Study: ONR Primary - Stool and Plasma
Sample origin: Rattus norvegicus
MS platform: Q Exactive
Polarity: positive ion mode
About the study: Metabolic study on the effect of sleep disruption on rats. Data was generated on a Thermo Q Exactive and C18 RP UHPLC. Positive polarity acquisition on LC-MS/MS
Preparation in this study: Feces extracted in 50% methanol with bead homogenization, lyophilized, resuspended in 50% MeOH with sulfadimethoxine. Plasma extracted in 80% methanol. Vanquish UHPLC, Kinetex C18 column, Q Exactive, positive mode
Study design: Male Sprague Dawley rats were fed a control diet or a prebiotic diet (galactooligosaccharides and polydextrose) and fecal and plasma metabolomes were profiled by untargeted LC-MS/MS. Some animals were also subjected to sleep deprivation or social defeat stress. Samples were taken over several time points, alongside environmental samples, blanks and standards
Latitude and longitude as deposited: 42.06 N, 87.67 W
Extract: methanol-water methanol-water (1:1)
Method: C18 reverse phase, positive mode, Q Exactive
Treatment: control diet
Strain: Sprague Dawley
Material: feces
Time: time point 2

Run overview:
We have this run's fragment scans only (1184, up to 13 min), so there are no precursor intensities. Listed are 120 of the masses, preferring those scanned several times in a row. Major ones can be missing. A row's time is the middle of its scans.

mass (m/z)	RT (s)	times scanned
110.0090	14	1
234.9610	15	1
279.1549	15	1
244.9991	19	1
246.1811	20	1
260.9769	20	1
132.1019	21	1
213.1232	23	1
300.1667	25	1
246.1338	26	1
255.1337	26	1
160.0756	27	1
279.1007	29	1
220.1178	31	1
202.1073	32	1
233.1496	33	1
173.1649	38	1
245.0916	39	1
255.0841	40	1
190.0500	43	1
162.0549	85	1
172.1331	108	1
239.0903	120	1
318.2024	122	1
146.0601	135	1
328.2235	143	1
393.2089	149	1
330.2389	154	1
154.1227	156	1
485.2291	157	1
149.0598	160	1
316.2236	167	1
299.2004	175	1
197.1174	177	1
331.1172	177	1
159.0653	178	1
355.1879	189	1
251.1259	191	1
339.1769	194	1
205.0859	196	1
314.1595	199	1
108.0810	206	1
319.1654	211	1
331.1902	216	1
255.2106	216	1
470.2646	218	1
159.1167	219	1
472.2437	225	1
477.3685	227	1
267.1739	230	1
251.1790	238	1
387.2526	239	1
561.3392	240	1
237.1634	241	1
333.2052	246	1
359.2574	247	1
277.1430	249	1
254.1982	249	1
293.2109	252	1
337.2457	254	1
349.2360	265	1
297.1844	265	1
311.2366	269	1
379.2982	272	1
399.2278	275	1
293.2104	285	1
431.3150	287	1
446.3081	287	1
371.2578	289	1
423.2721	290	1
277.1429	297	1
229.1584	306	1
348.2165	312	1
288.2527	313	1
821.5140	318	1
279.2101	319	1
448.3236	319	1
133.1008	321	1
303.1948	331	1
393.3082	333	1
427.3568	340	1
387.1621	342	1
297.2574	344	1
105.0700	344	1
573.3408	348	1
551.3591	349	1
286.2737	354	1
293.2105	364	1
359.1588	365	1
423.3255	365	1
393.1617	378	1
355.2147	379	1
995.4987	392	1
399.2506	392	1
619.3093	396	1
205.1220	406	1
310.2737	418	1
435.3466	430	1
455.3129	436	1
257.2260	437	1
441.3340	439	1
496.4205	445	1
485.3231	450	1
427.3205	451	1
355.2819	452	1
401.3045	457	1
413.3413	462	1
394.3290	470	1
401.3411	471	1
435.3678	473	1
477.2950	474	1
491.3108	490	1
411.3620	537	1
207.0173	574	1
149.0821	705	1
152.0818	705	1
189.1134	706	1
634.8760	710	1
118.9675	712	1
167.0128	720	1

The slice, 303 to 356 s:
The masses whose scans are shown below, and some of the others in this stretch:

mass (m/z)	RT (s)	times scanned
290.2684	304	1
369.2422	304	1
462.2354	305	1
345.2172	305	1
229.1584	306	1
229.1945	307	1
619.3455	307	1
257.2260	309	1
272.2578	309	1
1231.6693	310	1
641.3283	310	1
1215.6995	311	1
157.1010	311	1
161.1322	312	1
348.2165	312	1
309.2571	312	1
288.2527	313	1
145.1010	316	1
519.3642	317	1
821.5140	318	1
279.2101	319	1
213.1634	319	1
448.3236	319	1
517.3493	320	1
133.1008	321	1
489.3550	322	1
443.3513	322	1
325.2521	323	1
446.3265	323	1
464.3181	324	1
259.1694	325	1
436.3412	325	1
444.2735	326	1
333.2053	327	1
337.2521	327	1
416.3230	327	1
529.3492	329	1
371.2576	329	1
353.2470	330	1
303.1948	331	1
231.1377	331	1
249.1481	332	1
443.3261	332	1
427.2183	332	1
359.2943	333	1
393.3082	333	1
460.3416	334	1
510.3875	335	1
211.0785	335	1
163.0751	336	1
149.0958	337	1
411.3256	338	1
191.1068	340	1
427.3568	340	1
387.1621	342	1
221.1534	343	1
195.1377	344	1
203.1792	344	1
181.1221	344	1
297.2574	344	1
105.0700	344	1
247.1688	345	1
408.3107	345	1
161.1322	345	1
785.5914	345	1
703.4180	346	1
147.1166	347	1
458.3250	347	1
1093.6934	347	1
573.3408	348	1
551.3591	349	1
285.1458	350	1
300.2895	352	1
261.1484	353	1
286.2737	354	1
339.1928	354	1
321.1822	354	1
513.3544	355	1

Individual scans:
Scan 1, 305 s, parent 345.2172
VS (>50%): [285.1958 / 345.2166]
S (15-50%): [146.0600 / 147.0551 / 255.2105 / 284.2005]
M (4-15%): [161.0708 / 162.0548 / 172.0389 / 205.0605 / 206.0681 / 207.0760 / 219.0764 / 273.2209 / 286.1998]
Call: Fragments: 285.1958 C18H25N2O+, 284.2005 C19H26NO+, 147.0551 C8H7N2O+, 146.0600 C9H8NO+. C20H29N2O3+; most likely C20H28N2O3 as [M+H]+. No structure assigned.

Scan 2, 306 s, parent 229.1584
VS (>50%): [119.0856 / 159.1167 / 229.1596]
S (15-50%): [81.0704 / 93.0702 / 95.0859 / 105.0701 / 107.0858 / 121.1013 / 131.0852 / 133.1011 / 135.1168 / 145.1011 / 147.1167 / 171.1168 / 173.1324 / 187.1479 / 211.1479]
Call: Assigned product ions: 159.1167 C12H15+, 133.1011 C10H13+, 119.0856 C9H11+. Level 3: related to the [M+H-H2O]+ ion of Sclareolide, CC1(C)CCCC2(C)C1CCC1(C)OC(=O)CC12, with -H4 (-4.0313 Da). Ion formula C16H21O+. The scaffold is a hypothesis.

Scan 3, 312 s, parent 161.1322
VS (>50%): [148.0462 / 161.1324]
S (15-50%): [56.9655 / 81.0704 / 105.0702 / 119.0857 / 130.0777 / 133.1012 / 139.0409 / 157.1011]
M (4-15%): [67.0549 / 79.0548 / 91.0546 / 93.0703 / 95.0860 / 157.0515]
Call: Neutral losses: C2H4 to 133.1012, C3H6 to 119.0857, C4H8 to 105.0702, C5H8 to 93.0703. Fragment formulas: 133.1012 C10H13+, 119.0857 C9H11+, 105.0702 C8H9+, 81.0704 C6H9+. Best ion formula, uncertain: C12H17+.

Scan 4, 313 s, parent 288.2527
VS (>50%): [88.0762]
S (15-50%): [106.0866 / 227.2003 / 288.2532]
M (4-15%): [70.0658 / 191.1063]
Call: Peaks explained: 227.2003 C14H27O2+, 106.0866 C4H12NO2+, 88.0762 C4H10NO+, 70.0658 C4H8N+. [M+H]+ of Lauryl diethanolamide (C16H33NO3); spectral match. C(CCCCCCC)CCCC(=O)N(CCO)CCO Branching and double-bond position are not determined by this spectrum.

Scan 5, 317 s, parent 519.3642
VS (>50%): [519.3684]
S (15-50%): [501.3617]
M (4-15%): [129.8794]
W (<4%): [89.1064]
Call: Best ion formula, uncertain: C29H52NaO6+. This scan alone may not settle the call.

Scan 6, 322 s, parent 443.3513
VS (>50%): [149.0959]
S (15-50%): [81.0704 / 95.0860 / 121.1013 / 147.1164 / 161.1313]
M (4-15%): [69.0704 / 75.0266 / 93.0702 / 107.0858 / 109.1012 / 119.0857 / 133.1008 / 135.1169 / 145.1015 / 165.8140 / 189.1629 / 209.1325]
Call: Fragments: 149.0959 C10H13O+, 81.0704 C6H9+. C29H47O3+; most likely C29H46O3 as [M+H]+. No structure assigned.

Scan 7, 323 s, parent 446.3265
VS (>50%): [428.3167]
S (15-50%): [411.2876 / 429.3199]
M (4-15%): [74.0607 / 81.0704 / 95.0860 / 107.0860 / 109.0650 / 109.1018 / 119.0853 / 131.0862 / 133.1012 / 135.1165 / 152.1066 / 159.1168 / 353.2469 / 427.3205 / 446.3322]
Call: Assigned ions: 428.3167 C27H42NO3+, 74.0607 C3H8NO+. The ion is C27H44NO4+.

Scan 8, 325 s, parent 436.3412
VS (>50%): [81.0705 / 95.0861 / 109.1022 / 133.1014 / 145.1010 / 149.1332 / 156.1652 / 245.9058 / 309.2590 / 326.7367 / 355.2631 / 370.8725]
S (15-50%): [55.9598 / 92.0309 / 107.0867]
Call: Fragment formulas: 355.2631 C24H35O2+, 309.2590 C23H33+, 145.1010 C11H13+. The ion is C26H46NO4+. Class: Steroids and steroid derivatives.
Candidates for C26H42O4 [M+NH4]+, with the chance of each: Maxacalcitol, C=C1C(=CC=C2CCCC3(C)C2CCC3C(C)OCCC(C)(C)O)CC(O)CC1O: 0.33; not listed: 0.67

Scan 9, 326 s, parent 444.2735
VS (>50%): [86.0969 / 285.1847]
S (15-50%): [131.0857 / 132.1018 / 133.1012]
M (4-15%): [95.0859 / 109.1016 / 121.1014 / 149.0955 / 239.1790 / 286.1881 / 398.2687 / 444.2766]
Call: Assigned product ions: 285.1847 C19H25O2+, 86.0969 C5H12N+. C26H38NO5+; most likely C26H37NO5 as [M+H]+. No structure assigned.
Candidates for C26H37NO5 [M+H]+, with the chance of each: CCC(C)C(NC(=O)C(C)c1ccc2c(c1)CCC1C(C)(C(=O)O)CCCC21C)C(=O)O (in silico): 0.10; not listed: 0.90

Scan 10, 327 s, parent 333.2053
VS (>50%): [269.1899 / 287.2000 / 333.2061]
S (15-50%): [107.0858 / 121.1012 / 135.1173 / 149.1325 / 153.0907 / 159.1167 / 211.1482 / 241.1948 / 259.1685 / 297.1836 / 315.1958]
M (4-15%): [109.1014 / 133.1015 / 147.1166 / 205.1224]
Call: Assigned ions: 315.1958 C20H27O3+, 287.2000 C19H27O2+, 269.1899 C19H25O+. Level 3: related to the [M+H]+ ion of Steviol, C=C1CC23CCC4C(C)(C(=O)O)CCCC4(C)C2CCC1(O)C3, with +O -H2 (+13.9793 Da). Formula C20H28O4, [M+H]+. The formula is firmer than the structure.

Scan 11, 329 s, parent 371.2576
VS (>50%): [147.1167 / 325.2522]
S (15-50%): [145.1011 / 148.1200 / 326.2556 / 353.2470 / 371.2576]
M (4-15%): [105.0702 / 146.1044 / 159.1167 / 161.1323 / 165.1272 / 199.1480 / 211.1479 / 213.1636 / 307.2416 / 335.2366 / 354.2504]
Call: Assigned ions: 325.2522 C23H33O+, 147.1167 C11H15+. The ion is C24H35O3+.
Candidates for C24H34O3 [M+H]+, with the chance of each: CC(CCC(=O)O)C1CCC2C3C=CC4C=CCCC4(C)C3CC(=O)C12C (in silico): 0.10; 3-Oxo-5beta-chola-8(14),11-dien-24-oic Acid, CC(CCC(=O)O)C1CCC2=C3CCC4CC(=O)CCC4(C)C3C=CC21C: 0.04; not listed: 0.86

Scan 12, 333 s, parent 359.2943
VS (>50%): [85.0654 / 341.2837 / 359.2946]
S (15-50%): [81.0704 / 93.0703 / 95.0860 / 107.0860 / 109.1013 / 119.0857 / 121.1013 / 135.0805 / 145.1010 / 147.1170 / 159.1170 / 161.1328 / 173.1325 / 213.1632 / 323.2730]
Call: Peaks explained: 341.2837 C24H37O+, 95.0860 C7H11+, 85.0654 C5H9O+. The ion is C24H39O2+.
Candidates, with the chance of each: CC(CCCO)C1CCC2=C3CCC4CC(O)CCC4(C)C3CC(O)C21C as [M+H-H2O]+: 0.17; 5beta-Cholane-3alpha,7alpha,12alpha,24-tetrol, CC(CCCO)C1CCC2C3C(O)CC4CC(O)CCC4(C)C3CC(O)C12C as [M+H-2H2O]+: 0.07; not listed: 0.76

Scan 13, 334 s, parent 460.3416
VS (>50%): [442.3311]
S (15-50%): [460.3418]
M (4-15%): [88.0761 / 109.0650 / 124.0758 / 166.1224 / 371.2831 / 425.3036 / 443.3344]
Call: Fragments: 442.3311 C28H44NO3+, 166.1224 C10H16NO+. The ion is C28H46NO4+.

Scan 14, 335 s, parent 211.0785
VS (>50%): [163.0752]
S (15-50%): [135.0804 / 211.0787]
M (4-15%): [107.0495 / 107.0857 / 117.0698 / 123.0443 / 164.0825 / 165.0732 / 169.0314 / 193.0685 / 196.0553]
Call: Fragment formulas: 165.0732 C10H13S+, 163.0752 C10H11O2+, 135.0804 C9H11O+, 117.0698 C9H9+, 107.0857 C8H11+, 107.0495 C7H7O+. The ion is C11H15O2S+.

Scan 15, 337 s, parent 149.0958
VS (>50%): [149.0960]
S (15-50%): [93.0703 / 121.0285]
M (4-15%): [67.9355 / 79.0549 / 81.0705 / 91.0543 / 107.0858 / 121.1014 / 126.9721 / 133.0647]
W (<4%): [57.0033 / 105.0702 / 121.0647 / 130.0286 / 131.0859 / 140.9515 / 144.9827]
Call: Assigned ions: 133.0647 C9H9O+, 121.1014 C9H13+, 107.0858 C8H11+, 93.0703 C7H9+. The ion is C10H13O+.

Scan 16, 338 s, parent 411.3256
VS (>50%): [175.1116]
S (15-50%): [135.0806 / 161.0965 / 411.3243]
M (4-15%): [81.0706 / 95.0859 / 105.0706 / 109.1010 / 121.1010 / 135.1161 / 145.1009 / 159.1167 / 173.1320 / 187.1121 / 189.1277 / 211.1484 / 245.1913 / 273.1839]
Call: Assigned ions: 175.1116 C12H15O+, 161.0965 C11H13O+. The ion is C28H43O2+. Class: Prenol lipids.

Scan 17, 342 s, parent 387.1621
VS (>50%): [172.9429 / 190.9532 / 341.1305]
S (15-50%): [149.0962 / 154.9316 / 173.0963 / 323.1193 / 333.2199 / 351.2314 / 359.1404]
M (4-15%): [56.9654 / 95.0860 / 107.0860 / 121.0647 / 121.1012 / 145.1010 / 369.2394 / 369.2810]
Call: By mass alone: 149.0962 C10H13O+, 145.1010 C11H13+, 121.1012 C9H13+, 121.0647 C8H9O+, 95.0860 C7H11+. No formula scored well. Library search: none.

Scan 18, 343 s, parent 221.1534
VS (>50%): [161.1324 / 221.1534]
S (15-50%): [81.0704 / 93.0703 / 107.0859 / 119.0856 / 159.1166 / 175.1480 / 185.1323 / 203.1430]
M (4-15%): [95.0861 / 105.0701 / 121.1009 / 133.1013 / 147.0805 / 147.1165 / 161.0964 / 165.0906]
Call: Fragment formulas: 203.1430 C14H19O+, 161.1324 C12H17+, 107.0859 C8H11+. The ion is C14H21O2+.

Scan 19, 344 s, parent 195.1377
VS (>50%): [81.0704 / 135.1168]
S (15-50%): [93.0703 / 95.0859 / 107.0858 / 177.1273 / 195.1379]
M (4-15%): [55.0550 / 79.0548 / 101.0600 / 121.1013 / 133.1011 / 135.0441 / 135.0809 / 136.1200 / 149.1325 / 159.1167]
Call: Assigned product ions: 135.1168 C10H15+, 81.0704 C6H9+. The ion is C12H19O2+.

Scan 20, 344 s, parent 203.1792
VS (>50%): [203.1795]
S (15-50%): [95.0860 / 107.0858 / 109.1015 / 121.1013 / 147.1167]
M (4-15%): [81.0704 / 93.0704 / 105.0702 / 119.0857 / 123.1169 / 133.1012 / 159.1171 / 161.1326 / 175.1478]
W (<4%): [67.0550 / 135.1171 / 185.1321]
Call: Peaks explained: 147.1167 C11H15+, 107.0858 C8H11+, 95.0860 C7H11+. The ion is C15H23+.

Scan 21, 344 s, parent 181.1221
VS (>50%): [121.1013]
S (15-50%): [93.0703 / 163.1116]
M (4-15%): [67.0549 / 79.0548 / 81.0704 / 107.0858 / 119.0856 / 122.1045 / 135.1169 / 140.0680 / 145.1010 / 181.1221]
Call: Peaks explained: 163.1116 C11H15O+, 121.1013 C9H13+, 93.0703 C7H9+. The ion is C11H17O2+.

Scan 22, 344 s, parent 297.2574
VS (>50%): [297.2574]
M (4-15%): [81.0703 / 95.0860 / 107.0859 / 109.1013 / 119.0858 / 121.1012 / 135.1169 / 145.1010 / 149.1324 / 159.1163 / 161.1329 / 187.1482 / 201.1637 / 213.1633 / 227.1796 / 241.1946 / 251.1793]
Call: Fragments: 241.1946 C18H25+, 201.1637 C15H21+, 187.1482 C14H19+, 145.1010 C11H13+, 135.1169 C10H15+, 95.0860 C7H11+. The ion is C22H33+.

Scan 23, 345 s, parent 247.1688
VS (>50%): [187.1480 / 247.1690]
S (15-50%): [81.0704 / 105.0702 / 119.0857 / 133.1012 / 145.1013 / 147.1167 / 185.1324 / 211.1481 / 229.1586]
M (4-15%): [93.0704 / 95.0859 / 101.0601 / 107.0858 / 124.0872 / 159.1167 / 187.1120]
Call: Assigned ions: 187.1480 C14H19+, 119.0857 C9H11+. The ion is C16H23O2+. Possibly formed in the source.

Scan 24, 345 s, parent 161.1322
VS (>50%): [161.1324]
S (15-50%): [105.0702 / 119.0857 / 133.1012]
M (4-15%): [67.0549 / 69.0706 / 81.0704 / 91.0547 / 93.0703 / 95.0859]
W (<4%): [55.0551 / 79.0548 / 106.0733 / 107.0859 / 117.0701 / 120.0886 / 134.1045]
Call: Assigned ions: 133.1012 C10H13+, 119.0857 C9H11+, 105.0702 C8H9+, 91.0547 C7H7+. The ion is C12H17+.

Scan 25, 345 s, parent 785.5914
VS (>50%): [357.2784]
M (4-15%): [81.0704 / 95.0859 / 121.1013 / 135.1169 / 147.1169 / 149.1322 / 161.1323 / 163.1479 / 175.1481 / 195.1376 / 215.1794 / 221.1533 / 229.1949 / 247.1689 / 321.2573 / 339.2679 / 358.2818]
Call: Assigned ions: 357.2784 C24H37O2+, 339.2679 C24H35O+. The ion is C48H81O8+.

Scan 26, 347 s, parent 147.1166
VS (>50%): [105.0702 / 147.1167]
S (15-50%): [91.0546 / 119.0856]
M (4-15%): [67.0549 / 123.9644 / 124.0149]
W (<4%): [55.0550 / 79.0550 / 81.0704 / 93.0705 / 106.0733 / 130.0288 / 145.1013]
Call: Peaks explained: 119.0856 C9H11+, 105.0702 C8H9+. The ion is C11H15+.

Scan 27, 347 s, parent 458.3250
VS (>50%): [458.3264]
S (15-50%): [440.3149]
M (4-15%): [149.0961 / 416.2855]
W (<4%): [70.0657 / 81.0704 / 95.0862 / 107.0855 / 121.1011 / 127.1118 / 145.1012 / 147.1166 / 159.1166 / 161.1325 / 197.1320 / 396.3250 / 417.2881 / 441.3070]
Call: Fragment formulas: 440.3149 C28H42NO3+, 149.0961 C10H13O+. The ion is C28H44NO4+.

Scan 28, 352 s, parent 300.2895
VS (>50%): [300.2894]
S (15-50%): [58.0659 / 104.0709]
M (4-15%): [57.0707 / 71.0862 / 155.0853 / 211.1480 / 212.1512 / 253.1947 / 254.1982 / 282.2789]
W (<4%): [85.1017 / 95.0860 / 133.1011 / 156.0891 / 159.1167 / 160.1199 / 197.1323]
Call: Neutral losses: H2O to 282.2789. Peaks explained: 104.0709 C4H10NO2+, 58.0659 C3H8N+. C18H38NO2+; most likely C18H37NO2 as [M+H]+. No structure assigned.

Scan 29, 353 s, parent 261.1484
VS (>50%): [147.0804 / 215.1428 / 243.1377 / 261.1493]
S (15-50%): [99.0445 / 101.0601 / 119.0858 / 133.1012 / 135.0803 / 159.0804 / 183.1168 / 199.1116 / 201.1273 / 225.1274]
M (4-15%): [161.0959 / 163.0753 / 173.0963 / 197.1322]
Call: Assigned ions: 243.1377 C16H19O2+, 215.1428 C15H19O+, 147.0804 C10H11O+, 135.0803 C9H11O+, 119.0858 C9H11+, 99.0445 C5H7O2+. C16H21O3+; most likely C16H20O3 as [M+H]+. No structure assigned.
Candidates, with the chance of each: CC(O)C=CC1C=CC(=O)C1=CCCCCCC(=O)O as [M+H-H2O]+: 0.06; CC=CCC1C=CC(=O)C1=CCC1CCCC(=O)O1 as [M+H]+: 0.05; not listed: 0.89

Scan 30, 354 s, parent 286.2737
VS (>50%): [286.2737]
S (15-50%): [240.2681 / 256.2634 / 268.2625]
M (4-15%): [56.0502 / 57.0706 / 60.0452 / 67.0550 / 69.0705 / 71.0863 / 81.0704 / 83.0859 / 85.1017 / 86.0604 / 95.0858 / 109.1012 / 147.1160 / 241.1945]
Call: Fragments: 256.2634 C16H34NO+, 240.2681 C16H34N+, 109.1012 C8H13+, 95.0858 C7H11+, 81.0704 C6H9+, 57.0706 C4H9+. The ion is C17H36NO2+.

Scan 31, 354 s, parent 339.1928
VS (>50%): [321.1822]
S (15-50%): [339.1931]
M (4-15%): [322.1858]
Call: C20H28NaO3+; most likely C20H28O3 as [M+Na]+. No structure assigned.
Candidates for C20H28O3 [M+Na]+, with the chance of each: CC(C)(O)c1ccc2c(c1)CCC1C(C)(C(=O)O)CCCC21C: 0.46; CC(C)c1ccc2c(c1)C(O)CC1C(C)(C(=O)O)CCCC21C: 0.10; not listed: 0.44

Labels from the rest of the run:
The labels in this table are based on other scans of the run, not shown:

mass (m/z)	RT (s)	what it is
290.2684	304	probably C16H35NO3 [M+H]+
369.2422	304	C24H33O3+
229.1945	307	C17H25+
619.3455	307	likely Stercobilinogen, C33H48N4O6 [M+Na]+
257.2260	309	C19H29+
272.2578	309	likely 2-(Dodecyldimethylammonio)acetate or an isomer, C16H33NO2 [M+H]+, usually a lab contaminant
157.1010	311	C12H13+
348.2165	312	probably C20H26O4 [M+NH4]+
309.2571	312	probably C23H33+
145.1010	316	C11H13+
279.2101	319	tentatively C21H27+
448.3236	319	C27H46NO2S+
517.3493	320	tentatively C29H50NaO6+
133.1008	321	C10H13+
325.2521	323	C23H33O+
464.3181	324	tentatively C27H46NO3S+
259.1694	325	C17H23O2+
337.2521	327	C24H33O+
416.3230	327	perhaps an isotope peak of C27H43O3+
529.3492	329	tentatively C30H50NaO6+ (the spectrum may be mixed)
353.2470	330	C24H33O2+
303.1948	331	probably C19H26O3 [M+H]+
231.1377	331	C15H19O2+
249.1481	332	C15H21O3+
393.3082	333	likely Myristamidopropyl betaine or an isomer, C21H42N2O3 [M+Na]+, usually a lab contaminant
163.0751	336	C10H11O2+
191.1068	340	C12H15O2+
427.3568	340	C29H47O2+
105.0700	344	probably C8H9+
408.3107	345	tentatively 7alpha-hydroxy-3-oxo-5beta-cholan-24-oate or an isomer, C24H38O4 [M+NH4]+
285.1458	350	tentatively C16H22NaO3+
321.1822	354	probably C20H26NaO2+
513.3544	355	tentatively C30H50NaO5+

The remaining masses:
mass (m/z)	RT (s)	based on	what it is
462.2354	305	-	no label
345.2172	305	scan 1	probably C20H28N2O3 [M+H]+
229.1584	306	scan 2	C16H21O+
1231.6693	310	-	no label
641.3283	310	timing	probably [M+2Na-H]+ of the molecule that gives 619.3455 (likely Stercobilinogen)
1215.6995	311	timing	probably [2M+Na]+ of the molecule that gives 619.3455 (likely Stercobilinogen)
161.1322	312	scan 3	tentatively C12H17+
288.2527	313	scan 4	putatively Lauryl diethanolamide or an isomer, C16H33NO3 [M+H]+, usually a lab contaminant
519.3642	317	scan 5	tentatively C29H52NaO6+
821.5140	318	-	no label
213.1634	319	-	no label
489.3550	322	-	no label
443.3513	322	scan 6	probably C29H46O3 [M+H]+
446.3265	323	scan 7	C27H44NO4+
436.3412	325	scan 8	C26H46NO4+
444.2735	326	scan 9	probably C26H37NO5 [M+H]+
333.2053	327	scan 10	probably C20H28O4 [M+H]+
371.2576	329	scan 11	C24H35O3+
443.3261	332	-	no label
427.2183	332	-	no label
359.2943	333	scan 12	C24H39O2+
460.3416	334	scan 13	C28H46NO4+
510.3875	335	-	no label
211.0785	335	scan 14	C11H15O2S+
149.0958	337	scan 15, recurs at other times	C10H13O+ (perhaps background, or a peak's tail)
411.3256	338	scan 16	C28H43O2+
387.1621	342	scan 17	no label
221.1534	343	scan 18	C14H21O2+
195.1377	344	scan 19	C12H19O2+
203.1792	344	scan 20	C15H23+
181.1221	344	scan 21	C11H17O2+
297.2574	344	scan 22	C22H33+
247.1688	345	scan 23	C16H23O2+
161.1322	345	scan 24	C12H17+
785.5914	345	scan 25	C48H81O8+
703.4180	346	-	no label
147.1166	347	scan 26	C11H15+
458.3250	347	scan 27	C28H44NO4+
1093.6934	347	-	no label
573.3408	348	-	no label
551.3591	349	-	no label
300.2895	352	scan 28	probably C18H37NO2 [M+H]+
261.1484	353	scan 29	probably C16H20O3 [M+H]+
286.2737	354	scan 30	C17H36NO2+
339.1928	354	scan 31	probably C20H28O3 [M+Na]+

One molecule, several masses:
- At 307 s, 3 masses probably come from one molecule, likely Stercobilinogen (C33H48N4O6): 619.3455 [M+Na]+, 641.3283 [M+2Na-H]+ and 1215.6995 [2M+Na]+.